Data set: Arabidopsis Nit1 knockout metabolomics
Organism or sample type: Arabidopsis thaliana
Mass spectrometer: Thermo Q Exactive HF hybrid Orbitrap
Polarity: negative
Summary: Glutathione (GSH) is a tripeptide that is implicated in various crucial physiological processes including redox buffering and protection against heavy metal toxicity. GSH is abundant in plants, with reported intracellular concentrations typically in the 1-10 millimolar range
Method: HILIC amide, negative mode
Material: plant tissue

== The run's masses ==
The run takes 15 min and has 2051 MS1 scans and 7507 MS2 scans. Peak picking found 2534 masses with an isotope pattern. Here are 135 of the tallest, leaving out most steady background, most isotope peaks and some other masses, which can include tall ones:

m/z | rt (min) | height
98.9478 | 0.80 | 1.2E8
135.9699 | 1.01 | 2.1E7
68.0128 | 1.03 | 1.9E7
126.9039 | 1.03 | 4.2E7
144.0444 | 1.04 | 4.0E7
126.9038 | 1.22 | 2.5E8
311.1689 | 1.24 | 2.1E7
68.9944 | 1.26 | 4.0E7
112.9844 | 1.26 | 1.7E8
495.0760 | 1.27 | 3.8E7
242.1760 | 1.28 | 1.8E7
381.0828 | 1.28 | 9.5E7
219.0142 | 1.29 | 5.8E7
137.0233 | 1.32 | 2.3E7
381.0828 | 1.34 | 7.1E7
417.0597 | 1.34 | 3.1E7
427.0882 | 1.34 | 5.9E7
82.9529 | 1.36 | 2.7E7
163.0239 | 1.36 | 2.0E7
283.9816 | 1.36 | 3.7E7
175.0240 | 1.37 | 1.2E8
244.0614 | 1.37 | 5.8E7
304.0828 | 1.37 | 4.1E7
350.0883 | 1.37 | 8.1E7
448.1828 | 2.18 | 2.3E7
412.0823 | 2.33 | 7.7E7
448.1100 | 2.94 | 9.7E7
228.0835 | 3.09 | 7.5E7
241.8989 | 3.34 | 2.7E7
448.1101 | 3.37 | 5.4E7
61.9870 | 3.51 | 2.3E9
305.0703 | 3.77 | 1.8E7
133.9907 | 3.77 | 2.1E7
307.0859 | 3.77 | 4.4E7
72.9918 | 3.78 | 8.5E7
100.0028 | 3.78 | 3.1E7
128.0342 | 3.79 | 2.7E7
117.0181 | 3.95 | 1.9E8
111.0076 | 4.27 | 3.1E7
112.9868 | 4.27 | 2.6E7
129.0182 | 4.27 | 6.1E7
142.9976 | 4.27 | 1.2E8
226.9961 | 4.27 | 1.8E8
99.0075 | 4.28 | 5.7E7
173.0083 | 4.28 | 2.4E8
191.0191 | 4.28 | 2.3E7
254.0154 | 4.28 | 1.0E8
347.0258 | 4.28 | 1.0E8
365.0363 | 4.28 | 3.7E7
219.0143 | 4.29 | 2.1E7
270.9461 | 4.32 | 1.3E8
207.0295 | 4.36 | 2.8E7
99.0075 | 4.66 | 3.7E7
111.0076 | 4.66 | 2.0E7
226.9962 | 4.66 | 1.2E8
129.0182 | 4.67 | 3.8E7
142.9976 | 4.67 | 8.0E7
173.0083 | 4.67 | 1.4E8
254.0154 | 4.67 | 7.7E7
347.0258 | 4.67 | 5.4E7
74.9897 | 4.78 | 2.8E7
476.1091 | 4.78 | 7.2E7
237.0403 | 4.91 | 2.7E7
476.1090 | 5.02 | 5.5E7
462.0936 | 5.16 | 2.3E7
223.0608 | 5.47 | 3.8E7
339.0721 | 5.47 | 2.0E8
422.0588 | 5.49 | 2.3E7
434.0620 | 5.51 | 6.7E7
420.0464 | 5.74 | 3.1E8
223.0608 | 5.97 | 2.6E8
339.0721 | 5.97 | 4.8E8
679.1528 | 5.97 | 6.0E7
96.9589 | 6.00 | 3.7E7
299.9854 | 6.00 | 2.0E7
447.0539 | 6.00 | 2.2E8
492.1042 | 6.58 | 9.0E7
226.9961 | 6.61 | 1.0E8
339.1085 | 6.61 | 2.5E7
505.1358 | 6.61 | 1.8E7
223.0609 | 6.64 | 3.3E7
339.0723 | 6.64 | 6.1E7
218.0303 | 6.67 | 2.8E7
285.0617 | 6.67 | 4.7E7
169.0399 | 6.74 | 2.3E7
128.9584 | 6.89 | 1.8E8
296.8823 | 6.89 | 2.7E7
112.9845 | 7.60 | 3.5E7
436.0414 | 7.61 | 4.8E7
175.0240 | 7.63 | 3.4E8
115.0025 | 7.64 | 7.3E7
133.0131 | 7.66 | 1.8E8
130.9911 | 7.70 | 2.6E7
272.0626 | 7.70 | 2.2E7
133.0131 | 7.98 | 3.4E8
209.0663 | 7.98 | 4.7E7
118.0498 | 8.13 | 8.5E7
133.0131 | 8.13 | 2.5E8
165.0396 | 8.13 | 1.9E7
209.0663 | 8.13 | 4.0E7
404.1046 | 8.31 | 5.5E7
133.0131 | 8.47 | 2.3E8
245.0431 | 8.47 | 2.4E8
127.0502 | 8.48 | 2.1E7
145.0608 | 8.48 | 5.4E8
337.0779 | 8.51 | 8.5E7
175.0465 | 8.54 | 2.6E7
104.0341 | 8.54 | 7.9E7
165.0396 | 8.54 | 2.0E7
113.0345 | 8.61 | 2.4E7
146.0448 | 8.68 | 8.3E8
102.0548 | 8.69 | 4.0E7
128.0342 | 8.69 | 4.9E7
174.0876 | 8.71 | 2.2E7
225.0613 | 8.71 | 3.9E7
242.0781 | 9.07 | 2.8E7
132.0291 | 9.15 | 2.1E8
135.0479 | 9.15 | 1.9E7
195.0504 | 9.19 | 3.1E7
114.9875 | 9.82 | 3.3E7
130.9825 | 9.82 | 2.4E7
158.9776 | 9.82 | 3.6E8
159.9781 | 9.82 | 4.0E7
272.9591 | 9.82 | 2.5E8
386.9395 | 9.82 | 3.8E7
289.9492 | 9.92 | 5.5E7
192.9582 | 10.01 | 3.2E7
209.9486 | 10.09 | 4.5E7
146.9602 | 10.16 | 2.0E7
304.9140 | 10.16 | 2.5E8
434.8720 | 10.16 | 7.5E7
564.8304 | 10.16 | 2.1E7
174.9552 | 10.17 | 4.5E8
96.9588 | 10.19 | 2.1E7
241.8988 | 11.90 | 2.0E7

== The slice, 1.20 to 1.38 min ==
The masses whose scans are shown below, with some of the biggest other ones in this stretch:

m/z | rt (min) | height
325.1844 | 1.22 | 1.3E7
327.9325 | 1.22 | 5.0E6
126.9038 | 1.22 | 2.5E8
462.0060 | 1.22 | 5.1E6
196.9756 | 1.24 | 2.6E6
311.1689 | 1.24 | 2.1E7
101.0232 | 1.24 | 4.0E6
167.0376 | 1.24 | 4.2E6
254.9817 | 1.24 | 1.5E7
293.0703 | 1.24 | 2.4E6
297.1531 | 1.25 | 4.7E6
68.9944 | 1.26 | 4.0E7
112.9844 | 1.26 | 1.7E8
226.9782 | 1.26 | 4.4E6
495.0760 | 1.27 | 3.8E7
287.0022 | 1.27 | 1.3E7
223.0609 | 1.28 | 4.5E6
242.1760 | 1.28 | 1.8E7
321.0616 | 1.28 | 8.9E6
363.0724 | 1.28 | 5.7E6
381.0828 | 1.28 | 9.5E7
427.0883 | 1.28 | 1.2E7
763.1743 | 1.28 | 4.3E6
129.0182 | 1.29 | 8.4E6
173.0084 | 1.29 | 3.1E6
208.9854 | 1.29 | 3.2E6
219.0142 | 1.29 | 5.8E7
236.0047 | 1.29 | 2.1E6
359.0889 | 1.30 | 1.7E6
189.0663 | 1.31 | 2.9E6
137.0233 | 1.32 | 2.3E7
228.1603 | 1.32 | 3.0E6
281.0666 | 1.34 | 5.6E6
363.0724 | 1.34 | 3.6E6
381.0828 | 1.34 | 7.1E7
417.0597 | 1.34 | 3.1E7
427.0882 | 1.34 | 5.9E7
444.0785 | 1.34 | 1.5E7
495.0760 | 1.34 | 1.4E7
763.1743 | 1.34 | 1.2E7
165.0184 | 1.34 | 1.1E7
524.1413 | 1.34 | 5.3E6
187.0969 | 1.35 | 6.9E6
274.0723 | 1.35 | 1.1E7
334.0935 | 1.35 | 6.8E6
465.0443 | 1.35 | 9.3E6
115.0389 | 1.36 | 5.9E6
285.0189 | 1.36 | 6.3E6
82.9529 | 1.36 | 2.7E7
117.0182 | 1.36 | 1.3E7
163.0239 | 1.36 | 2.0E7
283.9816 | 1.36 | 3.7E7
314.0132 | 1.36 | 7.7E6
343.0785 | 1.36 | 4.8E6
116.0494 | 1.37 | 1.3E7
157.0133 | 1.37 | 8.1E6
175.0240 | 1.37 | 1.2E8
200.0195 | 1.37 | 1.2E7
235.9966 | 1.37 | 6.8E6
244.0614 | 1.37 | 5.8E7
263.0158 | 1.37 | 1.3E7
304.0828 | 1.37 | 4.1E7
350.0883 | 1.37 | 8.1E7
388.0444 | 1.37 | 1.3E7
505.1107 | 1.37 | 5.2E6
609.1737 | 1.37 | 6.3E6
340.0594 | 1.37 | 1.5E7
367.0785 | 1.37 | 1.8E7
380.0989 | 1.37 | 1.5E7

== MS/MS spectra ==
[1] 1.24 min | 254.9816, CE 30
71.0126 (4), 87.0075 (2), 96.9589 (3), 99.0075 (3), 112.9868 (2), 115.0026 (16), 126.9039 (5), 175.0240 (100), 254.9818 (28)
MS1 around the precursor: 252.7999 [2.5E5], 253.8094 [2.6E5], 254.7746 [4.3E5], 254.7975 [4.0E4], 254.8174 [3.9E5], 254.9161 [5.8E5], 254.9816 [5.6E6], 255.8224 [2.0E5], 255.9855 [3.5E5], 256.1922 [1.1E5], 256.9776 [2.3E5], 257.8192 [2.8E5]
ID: Likely formula C6H8O9S ([M-H]-, ion C6H7O9S-).
Peaks:
71.0126: C3H3O2-
115.0026: C4H3O4-
175.0240: C6H7O6- loss of SO3
254.9818: C6H7O9S- (precursor)
Candidates for C6H8O9S [M-H]-, with the chance of each:
ascorbic acid 2-sulfate, O=C1OC(C(O)CO)C(O)=C1OS(=O)(=O)O: 26%
Ascorbic acid 3-sulfate, O=C1OC(C(O)CO)C(OS(=O)(=O)O)=C1O: 8%
something else: 66%

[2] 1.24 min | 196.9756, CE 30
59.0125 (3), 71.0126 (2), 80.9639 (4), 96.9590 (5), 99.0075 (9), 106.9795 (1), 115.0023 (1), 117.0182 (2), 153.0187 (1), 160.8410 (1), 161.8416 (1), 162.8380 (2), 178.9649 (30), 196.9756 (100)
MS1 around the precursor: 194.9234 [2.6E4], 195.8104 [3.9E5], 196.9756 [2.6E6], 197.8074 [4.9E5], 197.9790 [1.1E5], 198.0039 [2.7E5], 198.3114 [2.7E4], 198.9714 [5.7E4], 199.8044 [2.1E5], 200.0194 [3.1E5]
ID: Likely inorganic or metal-containing ion.

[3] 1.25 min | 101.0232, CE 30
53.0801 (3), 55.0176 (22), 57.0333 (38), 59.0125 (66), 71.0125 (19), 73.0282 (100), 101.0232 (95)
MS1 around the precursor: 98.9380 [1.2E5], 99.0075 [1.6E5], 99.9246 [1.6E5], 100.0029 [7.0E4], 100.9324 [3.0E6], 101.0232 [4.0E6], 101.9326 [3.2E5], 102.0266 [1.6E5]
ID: Mass differences fit CO to 73.0282, C2H2O to 59.0125, CO2 to 57.0333, CH2O2 to 55.0176. Fragments with one fitting formula: 73.0282 C3H5O2-, 71.0125 C3H3O2-, 59.0125 C2H3O2-, 57.0333 C3H5O-, 55.0176 C3H3O-.

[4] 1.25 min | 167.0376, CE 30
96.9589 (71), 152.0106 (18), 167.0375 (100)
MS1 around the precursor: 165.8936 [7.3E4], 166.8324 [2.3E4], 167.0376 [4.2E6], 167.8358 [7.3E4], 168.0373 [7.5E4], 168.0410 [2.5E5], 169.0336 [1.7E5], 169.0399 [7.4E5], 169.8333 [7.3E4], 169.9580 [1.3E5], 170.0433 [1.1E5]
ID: Likely formula C5H12O4S ([M-H]-, ion C5H11O4S-). Likely class: Organic sulfuric acids and derivatives.
Peaks:
96.9589: HO4S- loss of C5H10
167.0375: C5H11O4S- (precursor)

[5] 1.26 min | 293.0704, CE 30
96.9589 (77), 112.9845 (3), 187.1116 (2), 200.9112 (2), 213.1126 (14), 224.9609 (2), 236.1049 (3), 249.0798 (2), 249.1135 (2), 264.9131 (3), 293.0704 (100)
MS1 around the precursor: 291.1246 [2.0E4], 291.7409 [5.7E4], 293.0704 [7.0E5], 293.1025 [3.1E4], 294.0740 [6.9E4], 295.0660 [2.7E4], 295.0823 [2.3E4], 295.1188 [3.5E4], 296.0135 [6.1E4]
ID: Mass differences fit SO3 to 213.1126. Formula candidates: C11H17O7S- 0.43.

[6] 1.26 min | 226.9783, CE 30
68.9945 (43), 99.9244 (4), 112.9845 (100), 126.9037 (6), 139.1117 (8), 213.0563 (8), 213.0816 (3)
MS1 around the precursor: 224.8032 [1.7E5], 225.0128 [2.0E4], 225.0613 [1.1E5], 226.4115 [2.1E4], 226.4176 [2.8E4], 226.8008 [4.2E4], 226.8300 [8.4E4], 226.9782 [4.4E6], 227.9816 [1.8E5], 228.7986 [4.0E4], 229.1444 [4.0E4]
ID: The ion is C4HF6O4-.
Peaks:
68.9945: CF3-
112.9845: C2F3O2-

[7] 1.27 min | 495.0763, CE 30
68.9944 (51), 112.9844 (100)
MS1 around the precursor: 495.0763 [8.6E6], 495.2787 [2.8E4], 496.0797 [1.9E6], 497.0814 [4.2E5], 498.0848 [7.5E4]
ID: Likely formula C17H18O10 ([M+CF3COO]-, ion C19H18F3O12-). This ion alone may not settle the call.
Peaks:
68.9944: CF3-
112.9844: C2F3O2-

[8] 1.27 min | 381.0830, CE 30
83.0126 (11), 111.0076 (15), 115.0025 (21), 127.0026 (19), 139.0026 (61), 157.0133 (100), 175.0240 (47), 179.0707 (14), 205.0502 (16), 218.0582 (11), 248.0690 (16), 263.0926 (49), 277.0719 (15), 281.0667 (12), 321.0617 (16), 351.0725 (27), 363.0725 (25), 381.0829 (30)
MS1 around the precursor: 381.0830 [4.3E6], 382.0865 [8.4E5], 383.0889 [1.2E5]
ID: Comes out with scan 7, and together they fit one molecule, C17H18O10, as [M+CF3COO]- there and [M-H]- here. So this ion is probably C17H17O10-.
Peaks:
83.0126: C4H3O2-
111.0076: C5H3O3-
115.0025: C4H3O4-
127.0026: C5H3O4-
157.0133: C6H5O5-
175.0240: C6H7O6-
179.0707: C10H11O3-
205.0502: C11H9O4-
381.0829: C17H17O10- (precursor)

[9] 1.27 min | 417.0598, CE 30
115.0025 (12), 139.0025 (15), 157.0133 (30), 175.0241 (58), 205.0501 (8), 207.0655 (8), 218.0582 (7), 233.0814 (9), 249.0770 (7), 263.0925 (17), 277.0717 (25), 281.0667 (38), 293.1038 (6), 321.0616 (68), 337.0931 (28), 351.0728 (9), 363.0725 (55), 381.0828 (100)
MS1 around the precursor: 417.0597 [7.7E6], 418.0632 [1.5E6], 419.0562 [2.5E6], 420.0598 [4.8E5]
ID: The ion is C17H18ClO10-. This ion alone may not settle the call.

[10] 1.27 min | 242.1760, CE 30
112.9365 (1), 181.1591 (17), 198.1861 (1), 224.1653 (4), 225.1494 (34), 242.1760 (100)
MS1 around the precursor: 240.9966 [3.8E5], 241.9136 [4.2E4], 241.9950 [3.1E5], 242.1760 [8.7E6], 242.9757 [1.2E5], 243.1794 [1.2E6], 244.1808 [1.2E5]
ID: Likely formula C13H25NO3 ([M-H]-, ion C13H24NO3-).

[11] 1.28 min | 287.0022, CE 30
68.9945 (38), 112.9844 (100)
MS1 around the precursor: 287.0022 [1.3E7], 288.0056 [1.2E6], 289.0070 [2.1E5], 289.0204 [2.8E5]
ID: [M+CF3COO]- of C6H6O6; best candidate, uncertain: Dehydroascorbic acid, O=C1OC(C(O)CO)C(=O)C1=O. This ion alone may not settle the call.
Peaks:
68.9945: CF3-
112.9844: C2F3O2-

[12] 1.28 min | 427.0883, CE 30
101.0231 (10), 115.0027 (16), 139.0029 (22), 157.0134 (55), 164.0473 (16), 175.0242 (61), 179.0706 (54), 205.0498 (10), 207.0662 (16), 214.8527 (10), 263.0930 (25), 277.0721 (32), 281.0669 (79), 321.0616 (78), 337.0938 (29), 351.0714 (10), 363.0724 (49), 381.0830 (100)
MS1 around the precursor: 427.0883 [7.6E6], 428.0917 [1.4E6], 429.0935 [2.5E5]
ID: Elutes with scan 7, and the two masses fit one molecule, C17H18O10, as [M+CF3COO]- there and [M+HCOO]- here. So this ion is probably C18H19O12-.

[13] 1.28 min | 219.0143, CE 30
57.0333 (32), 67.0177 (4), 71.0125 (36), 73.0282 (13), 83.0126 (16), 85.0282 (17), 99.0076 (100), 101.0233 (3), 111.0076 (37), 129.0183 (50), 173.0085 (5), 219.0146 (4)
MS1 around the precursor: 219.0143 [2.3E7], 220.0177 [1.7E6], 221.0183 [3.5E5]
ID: Appears at about the same time as scan 11, and the two masses fit one molecule, C6H6O6, as [M+CF3COO]- there and [M+HCOO]- here. The ion is then C7H7O8-.
Peaks:
57.0333: C3H5O-
67.0177: C4H3O-
71.0125: C3H3O2-
73.0282: C3H5O2-
83.0126: C4H3O2-
85.0282: C4H5O2-
99.0076: C4H3O3-
111.0076: C5H3O3-
129.0183: C5H5O4- loss of C2H2O4
173.0085: C6H5O6- loss of CH2O2
219.0146: C7H7O8- (precursor)

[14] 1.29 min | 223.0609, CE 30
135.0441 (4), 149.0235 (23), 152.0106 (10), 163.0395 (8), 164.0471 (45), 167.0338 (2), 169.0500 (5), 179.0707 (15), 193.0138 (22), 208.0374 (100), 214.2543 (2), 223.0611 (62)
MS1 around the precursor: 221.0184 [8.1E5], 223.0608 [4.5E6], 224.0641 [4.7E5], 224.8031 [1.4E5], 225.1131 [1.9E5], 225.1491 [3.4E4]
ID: Sinapic acid, C11H12O5, [M-H]-, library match (level 2). SMILES COc1cc(C=CC(=O)O)cc(OC)c1O A positional isomer or stereoisomer could give the same spectrum. Belongs to Phenylpropanoids and polyketides / Cinnamic acids and derivatives.
Peaks:
135.0441: C8H7O2- loss of C3H4O3
149.0235: C8H5O3- loss of C3H6O2
152.0106: C7H4O4-•
163.0395: C9H7O3- coumarate
164.0471: C9H8O3-•
167.0338: C8H7O4- loss of C3H4O
169.0500: C8H9O4- loss of C3H2O
179.0707: C10H11O3- loss of CO2
193.0138: C9H5O5- loss of C2H6
208.0374: C10H8O5-•
223.0611: C11H11O5- (precursor)

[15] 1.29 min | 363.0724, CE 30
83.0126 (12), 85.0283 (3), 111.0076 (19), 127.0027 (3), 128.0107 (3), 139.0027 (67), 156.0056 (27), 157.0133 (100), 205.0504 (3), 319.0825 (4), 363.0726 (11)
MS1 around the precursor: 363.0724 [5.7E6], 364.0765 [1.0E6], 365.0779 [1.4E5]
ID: Likely formula C17H16O9 ([M-H]-, ion C17H15O9-). Likely class: Cinnamic acids and derivatives.
Peaks:
83.0126: C4H3O2-
111.0076: C5H3O3-
156.0056: C6H4O5-•
157.0133: C6H5O5-
363.0726: C17H15O9- (precursor)
Candidates for C17H16O9 [M-H]-, with the chance of each:
COc1cc(C=CC(=O)Oc2cc(O)c(O)c(O)c2O)cc(OC)c1O (in silico): 7%
COc1cc(C=CC(=O)Oc2c(O)cc(O)c(O)c2O)cc(OC)c1O (in silico): 6%
COc1cc(C=CC(=O)Oc2coc(CO)c(O)c2=O)cc(OC)c1O (in silico): 4%
something else: 83%

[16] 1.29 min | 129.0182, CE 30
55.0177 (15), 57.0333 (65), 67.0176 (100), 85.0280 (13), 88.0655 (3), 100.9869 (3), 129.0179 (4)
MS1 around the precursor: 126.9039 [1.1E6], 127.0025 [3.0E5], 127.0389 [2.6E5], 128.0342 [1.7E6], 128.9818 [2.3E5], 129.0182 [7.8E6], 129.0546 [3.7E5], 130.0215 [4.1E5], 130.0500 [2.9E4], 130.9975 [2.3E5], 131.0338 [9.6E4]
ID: The ion is C5H5O4-.
Peaks:
55.0177: C3H3O- loss of C2H2O3
57.0333: C3H5O- loss of C2O3
67.0176: C4H3O- loss of CH2O3
85.0280: C4H5O2- loss of CO2
129.0179: C5H5O4- (precursor)

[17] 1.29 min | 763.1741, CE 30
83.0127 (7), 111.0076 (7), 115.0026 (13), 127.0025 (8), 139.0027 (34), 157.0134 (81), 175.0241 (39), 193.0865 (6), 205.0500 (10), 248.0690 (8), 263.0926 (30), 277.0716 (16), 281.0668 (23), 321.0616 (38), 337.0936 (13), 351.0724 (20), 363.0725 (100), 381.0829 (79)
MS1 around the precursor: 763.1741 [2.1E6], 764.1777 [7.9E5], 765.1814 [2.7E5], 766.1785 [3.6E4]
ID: Comes out with scan 7, and together they fit one molecule, C17H18O10, as [M+CF3COO]- there and [2M-H]- here. The ion is then C34H35O20-.
Peaks:
83.0127: C4H3O2-
111.0076: C5H3O3-
115.0026: C4H3O4-
127.0025: C5H3O4-
157.0134: C6H5O5-
175.0241: C6H7O6-
193.0865: C11H13O3-
205.0500: C11H9O4-
337.0936: C9H21O13-
351.0724: C9H19O14-
363.0725: C10H19O14-
381.0829: C10H21O15-

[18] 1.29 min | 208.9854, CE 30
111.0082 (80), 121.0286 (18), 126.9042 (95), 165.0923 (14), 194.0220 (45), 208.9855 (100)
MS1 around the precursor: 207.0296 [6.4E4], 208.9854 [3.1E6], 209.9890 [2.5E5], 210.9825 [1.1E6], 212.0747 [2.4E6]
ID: Elutes with scan 11, and the two masses fit one molecule, C6H6O6, as [M+CF3COO]- there and [M+Cl]- here. The ion is then C6H6ClO6-.

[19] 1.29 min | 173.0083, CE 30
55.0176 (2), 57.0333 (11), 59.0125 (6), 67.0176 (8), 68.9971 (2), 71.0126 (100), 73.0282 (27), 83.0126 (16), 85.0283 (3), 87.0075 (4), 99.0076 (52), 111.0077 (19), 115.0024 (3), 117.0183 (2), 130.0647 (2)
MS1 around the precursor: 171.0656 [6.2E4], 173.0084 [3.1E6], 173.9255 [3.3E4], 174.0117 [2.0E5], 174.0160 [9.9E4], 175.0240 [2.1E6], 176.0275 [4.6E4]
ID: Likely formula C6H6O6 ([M-H]-, ion C6H5O6-).
Peaks:
57.0333: C3H5O-
59.0125: C2H3O2-
67.0176: C4H3O-
71.0126: C3H3O2-
73.0282: C3H5O2- loss of C3O4
83.0126: C4H3O2- loss of C2H2O4
87.0075: C3H3O3- loss of C3H2O3
99.0076: C4H3O3- loss of C2H2O3
111.0077: C5H3O3- loss of CH2O3

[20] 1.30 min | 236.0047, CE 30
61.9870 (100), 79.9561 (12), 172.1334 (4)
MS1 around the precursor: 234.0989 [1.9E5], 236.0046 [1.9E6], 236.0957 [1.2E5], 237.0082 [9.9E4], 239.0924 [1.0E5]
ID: Formula candidates: C6H6NO9- 0.74; C7H10NO4S2- 0.21.

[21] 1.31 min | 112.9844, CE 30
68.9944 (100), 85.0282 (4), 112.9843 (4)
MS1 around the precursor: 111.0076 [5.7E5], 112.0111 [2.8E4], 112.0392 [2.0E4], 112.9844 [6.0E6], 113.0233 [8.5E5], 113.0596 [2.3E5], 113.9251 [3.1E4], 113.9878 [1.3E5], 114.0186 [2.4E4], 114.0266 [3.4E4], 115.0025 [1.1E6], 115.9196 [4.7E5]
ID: Likely Trifluoroacetic acid, O=C(O)C(F)(F)F (C2HF3O2, [M-H]-).
Peaks:
68.9944: CF3- loss of CO2
112.9843: C2F3O2- (precursor)
Candidates for C2HF3O2 [M-H]-, with the chance of each:
Trifluoroacetic acid, O=C(O)C(F)(F)F: 82%
something else: 18%

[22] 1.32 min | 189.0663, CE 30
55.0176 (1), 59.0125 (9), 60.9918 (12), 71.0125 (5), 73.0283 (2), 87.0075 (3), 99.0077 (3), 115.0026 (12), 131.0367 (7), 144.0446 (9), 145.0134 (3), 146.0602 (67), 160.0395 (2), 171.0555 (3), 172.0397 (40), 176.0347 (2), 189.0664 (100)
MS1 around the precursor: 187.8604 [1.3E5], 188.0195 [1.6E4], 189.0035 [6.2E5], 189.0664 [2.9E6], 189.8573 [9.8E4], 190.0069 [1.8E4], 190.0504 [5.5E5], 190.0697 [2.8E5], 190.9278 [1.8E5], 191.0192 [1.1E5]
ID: Likely formula C10H10N2O2 ([M-H]-, ion C10H9N2O2-). Likely class: Indoles and derivatives.
Peaks:
59.0125: C2H3O2-
71.0125: C3H3O2-
144.0446: C9H6NO- loss of CH3NO
146.0602: C9H8NO- loss of HNCO
171.0555: C10H7N2O- loss of H2O
172.0397: C10H6NO2- loss of NH3
189.0664: C10H9N2O2- (precursor)
Candidates for C10H10N2O2 [M-H]-, with the chance of each:
2-(2-hydroxy-1H-indol-3-yl)acetamide, NC(=O)Cc1c(O)[nH]c2ccccc12: 27%
2-(4-hydroxy-1H-indol-3-yl)acetamide, NC(=O)Cc1c[nH]c2cccc(O)c12: 17%
2-(1-hydroxyindol-3-yl)acetamide, NC(=O)Cc1cn(O)c2ccccc12: 4%
2-(5-hydroxy-1H-indol-3-yl)acetamide, NC(=O)Cc1c[nH]c2ccc(O)cc12: 4%
NC(=O)Cc1c[nH]c2c(O)cccc12 (in silico): 3%
something else: 45%

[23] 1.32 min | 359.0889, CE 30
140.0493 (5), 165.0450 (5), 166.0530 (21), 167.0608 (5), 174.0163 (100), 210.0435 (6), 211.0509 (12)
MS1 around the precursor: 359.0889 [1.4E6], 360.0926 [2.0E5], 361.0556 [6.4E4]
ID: Formula candidates: C18H19N2O2S2- 0.08.

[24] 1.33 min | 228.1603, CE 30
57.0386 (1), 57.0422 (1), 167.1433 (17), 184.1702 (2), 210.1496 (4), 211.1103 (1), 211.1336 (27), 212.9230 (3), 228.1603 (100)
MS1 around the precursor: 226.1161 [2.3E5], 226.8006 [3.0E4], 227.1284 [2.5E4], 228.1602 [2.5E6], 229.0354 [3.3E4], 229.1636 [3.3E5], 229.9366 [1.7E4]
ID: Likely formula C12H23NO3 ([M-H]-, ion C12H22NO3-). Likely class: Fatty Acyls.
Peaks:
167.1433: C11H19O- loss of CH3NO2
184.1702: C11H22NO- loss of CO2
210.1496: C12H20NO2- loss of H2O
211.1336: C12H19O3- loss of NH3
228.1603: C12H22NO3- (precursor)
Candidates for C12H23NO3 [M-H]-, with the chance of each:
12-amino-12-oxododecanoic acid, NC(=O)CCCCCCCCCCC(=O)O (in silico): 12%
something else: 88%

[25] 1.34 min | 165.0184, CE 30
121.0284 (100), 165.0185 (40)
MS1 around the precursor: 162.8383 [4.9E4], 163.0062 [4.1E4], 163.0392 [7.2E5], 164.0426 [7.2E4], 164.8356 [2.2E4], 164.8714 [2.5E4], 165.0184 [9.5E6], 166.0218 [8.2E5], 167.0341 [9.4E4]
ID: Likely formula C8H6O4 ([M-H]-, ion C8H5O4-).
Peaks:
121.0284: C7H5O2- loss of CO2
165.0185: C8H5O4- (precursor)
Candidates for C8H6O4 [M-H]-, with the chance of each:
Terephthalic acid, O=C(O)c1ccc(C(=O)O)cc1: 10%
something else: 90%

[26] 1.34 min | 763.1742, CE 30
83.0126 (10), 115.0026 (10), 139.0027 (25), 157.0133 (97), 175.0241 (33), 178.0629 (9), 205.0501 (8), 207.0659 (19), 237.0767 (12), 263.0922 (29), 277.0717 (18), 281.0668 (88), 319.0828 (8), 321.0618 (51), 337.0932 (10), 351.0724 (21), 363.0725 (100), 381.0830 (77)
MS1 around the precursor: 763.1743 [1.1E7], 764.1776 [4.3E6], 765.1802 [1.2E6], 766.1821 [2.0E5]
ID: Elutes with scan 9, and together they fit one molecule, C17H18O10, as [M+Cl]- there and [2M-H]- here. The ion is then C34H35O20-.
Peaks:
83.0126: C4H3O2-
115.0026: C4H3O4-
157.0133: C6H5O5-
175.0241: C6H7O6-
205.0501: C11H9O4-
207.0659: C11H11O4-
337.0932: C9H21O13-
351.0724: C9H19O14-
363.0725: C10H19O14-
381.0830: C10H21O15-

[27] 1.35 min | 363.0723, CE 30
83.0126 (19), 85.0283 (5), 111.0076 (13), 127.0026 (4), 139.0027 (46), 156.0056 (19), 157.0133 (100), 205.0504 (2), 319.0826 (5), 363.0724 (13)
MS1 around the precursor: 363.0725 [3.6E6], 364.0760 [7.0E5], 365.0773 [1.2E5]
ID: Comes out with scan 9, and together they fit one molecule, C17H18O10, as [M+Cl]- there and [M-H-H2O]- here. So this ion is probably C17H15O9-.
Peaks:
83.0126: C4H3O2-
85.0283: C4H5O2-
111.0076: C5H3O3-
156.0056: C6H4O5-•
157.0133: C6H5O5-
363.0724: C17H15O9- (precursor)
Candidates for C17H16O9 [M-H]-, with the chance of each:
COc1cc(C=CC(=O)Oc2cc(O)c(O)c(O)c2O)cc(OC)c1O (in silico): 7%
COc1cc(C=CC(=O)Oc2c(O)cc(O)c(O)c2O)cc(OC)c1O (in silico): 6%
COc1cc(C=CC(=O)Oc2coc(CO)c(O)c2=O)cc(OC)c1O (in silico): 4%
something else: 83%

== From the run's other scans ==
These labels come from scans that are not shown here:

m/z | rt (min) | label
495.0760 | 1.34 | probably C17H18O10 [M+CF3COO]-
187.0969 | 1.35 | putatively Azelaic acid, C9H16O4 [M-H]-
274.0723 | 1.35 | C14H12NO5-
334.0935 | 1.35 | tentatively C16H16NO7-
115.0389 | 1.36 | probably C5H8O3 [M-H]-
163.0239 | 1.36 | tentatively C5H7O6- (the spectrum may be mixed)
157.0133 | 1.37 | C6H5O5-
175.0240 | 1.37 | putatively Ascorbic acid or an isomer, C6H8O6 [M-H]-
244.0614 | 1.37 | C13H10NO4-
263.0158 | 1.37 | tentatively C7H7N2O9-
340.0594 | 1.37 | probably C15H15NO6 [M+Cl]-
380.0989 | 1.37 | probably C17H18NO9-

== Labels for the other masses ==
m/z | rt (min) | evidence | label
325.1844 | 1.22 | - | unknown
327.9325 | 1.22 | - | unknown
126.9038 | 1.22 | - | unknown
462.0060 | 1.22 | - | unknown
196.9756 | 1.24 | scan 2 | probably an inorganic or metal-containing ion
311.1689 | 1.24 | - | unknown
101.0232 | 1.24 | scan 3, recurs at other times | unknown (perhaps background, or a peak's tail)
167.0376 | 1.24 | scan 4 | probably C5H12O4S [M-H]-
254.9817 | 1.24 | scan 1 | probably C6H8O9S [M-H]-
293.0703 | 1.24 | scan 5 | unknown
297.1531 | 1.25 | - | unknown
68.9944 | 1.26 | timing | probably an in-source fragment of the molecule that gives 112.9844 (likely Trifluoroacetic acid), usually a lab contaminant
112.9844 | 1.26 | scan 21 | likely Trifluoroacetic acid, C2HF3O2 [M-H]-, usually a lab contaminant
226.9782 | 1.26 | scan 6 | C4HF6O4-
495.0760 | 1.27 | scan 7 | probably C17H18O10 [M+CF3COO]-
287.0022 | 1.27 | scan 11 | tentatively Dehydroascorbic acid, C6H6O6 [M+CF3COO]-
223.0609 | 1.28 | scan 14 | putatively Sinapic acid, C11H12O5 [M-H]-
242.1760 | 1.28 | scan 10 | probably C13H25NO3 [M-H]-
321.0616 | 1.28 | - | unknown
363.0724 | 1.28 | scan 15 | probably C17H16O9 [M-H]-
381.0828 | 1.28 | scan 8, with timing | probably [M-H]- of the molecule that gives 495.0760 (C17H18O10)
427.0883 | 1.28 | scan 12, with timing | probably [M+HCOO]- of the molecule that gives 495.0760 (C17H18O10)
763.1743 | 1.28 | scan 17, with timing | probably [2M-H]- of the molecule that gives 495.0760 (C17H18O10)
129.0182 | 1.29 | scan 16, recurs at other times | C5H5O4- (perhaps background, or a peak's tail)
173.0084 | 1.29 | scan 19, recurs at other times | probably C6H6O6 [M-H]- (perhaps background, or a peak's tail)
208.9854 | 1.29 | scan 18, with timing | probably [M+Cl]- of the molecule that gives 287.0022 (tentatively Dehydroascorbic acid)
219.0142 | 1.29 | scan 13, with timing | probably [M+HCOO]- of the molecule that gives 287.0022 (tentatively Dehydroascorbic acid)
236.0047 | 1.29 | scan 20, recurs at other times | unknown (perhaps background, or a peak's tail)
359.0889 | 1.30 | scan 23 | unknown
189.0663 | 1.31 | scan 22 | probably C10H10N2O2 [M-H]-
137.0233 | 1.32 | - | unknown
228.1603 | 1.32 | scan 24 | probably C12H23NO3 [M-H]-
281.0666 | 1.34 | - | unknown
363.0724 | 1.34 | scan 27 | probably C17H16O9 [M-H]-
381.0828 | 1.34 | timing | probably [M-H]- of the molecule that gives 495.0760 (C17H18O10)
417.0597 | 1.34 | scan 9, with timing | probably [M+Cl]- of the molecule that gives 495.0760 (C17H18O10)
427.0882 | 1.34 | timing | probably [M+HCOO]- of the molecule that gives 495.0760 (C17H18O10)
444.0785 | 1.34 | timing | probably [M+NO3]- of the molecule that gives 495.0760 (C17H18O10)
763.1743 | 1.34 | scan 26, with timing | probably [2M-H]- of the molecule that gives 495.0760 (C17H18O10)
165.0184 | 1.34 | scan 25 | probably C8H6O4 [M-H]-
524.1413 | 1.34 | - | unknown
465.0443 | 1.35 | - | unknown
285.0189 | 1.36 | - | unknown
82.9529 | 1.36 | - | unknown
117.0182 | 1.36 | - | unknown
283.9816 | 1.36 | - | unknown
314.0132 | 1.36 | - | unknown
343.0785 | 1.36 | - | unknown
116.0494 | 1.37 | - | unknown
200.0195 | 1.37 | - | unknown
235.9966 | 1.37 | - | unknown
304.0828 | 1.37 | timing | probably [M-H]- of the molecule that gives 340.0594 (C15H15NO6)
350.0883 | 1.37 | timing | probably [M+HCOO]- of the molecule that gives 340.0594 (C15H15NO6)
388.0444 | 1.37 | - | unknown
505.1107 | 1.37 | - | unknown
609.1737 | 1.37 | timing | probably [2M-H]- of the molecule that gives 340.0594 (C15H15NO6)
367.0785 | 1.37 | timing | probably [M+NO3]- of the molecule that gives 340.0594 (C15H15NO6)

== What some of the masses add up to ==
- At 1.26 min, 2 masses probably come from one molecule, likely Trifluoroacetic acid (C2HF3O2), usually a lab contaminant: 112.9844 [M-H]- and 68.9944 fragment.
- At 1.27 min, 4 masses probably come from one molecule, C17H18O10: 495.0760 [M+CF3COO]-, 381.0828 [M-H]-, 427.0883 [M+HCOO]- and 763.1743 [2M-H]-.
- At 1.27 min, 3 masses probably come from one molecule, tentatively Dehydroascorbic acid (C6H6O6): 287.0022 [M+CF3COO]-, 219.0142 [M+HCOO]- and 208.9854 [M+Cl]-.
- At 1.34 min, 6 masses probably come from one molecule, C17H18O10: 495.0760 [M+CF3COO]-, 381.0828 [M-H]-, 427.0882 [M+HCOO]-, 417.0597 [M+Cl]-, 444.0785 [M+NO3]- and 763.1743 [2M-H]-.
- At 1.37 min, 5 masses probably come from one molecule, C15H15NO6: 340.0594 [M+Cl]-, 304.0828 [M-H]-, 350.0883 [M+HCOO]-, 367.0785 [M+NO3]- and 609.1737 [2M-H]-.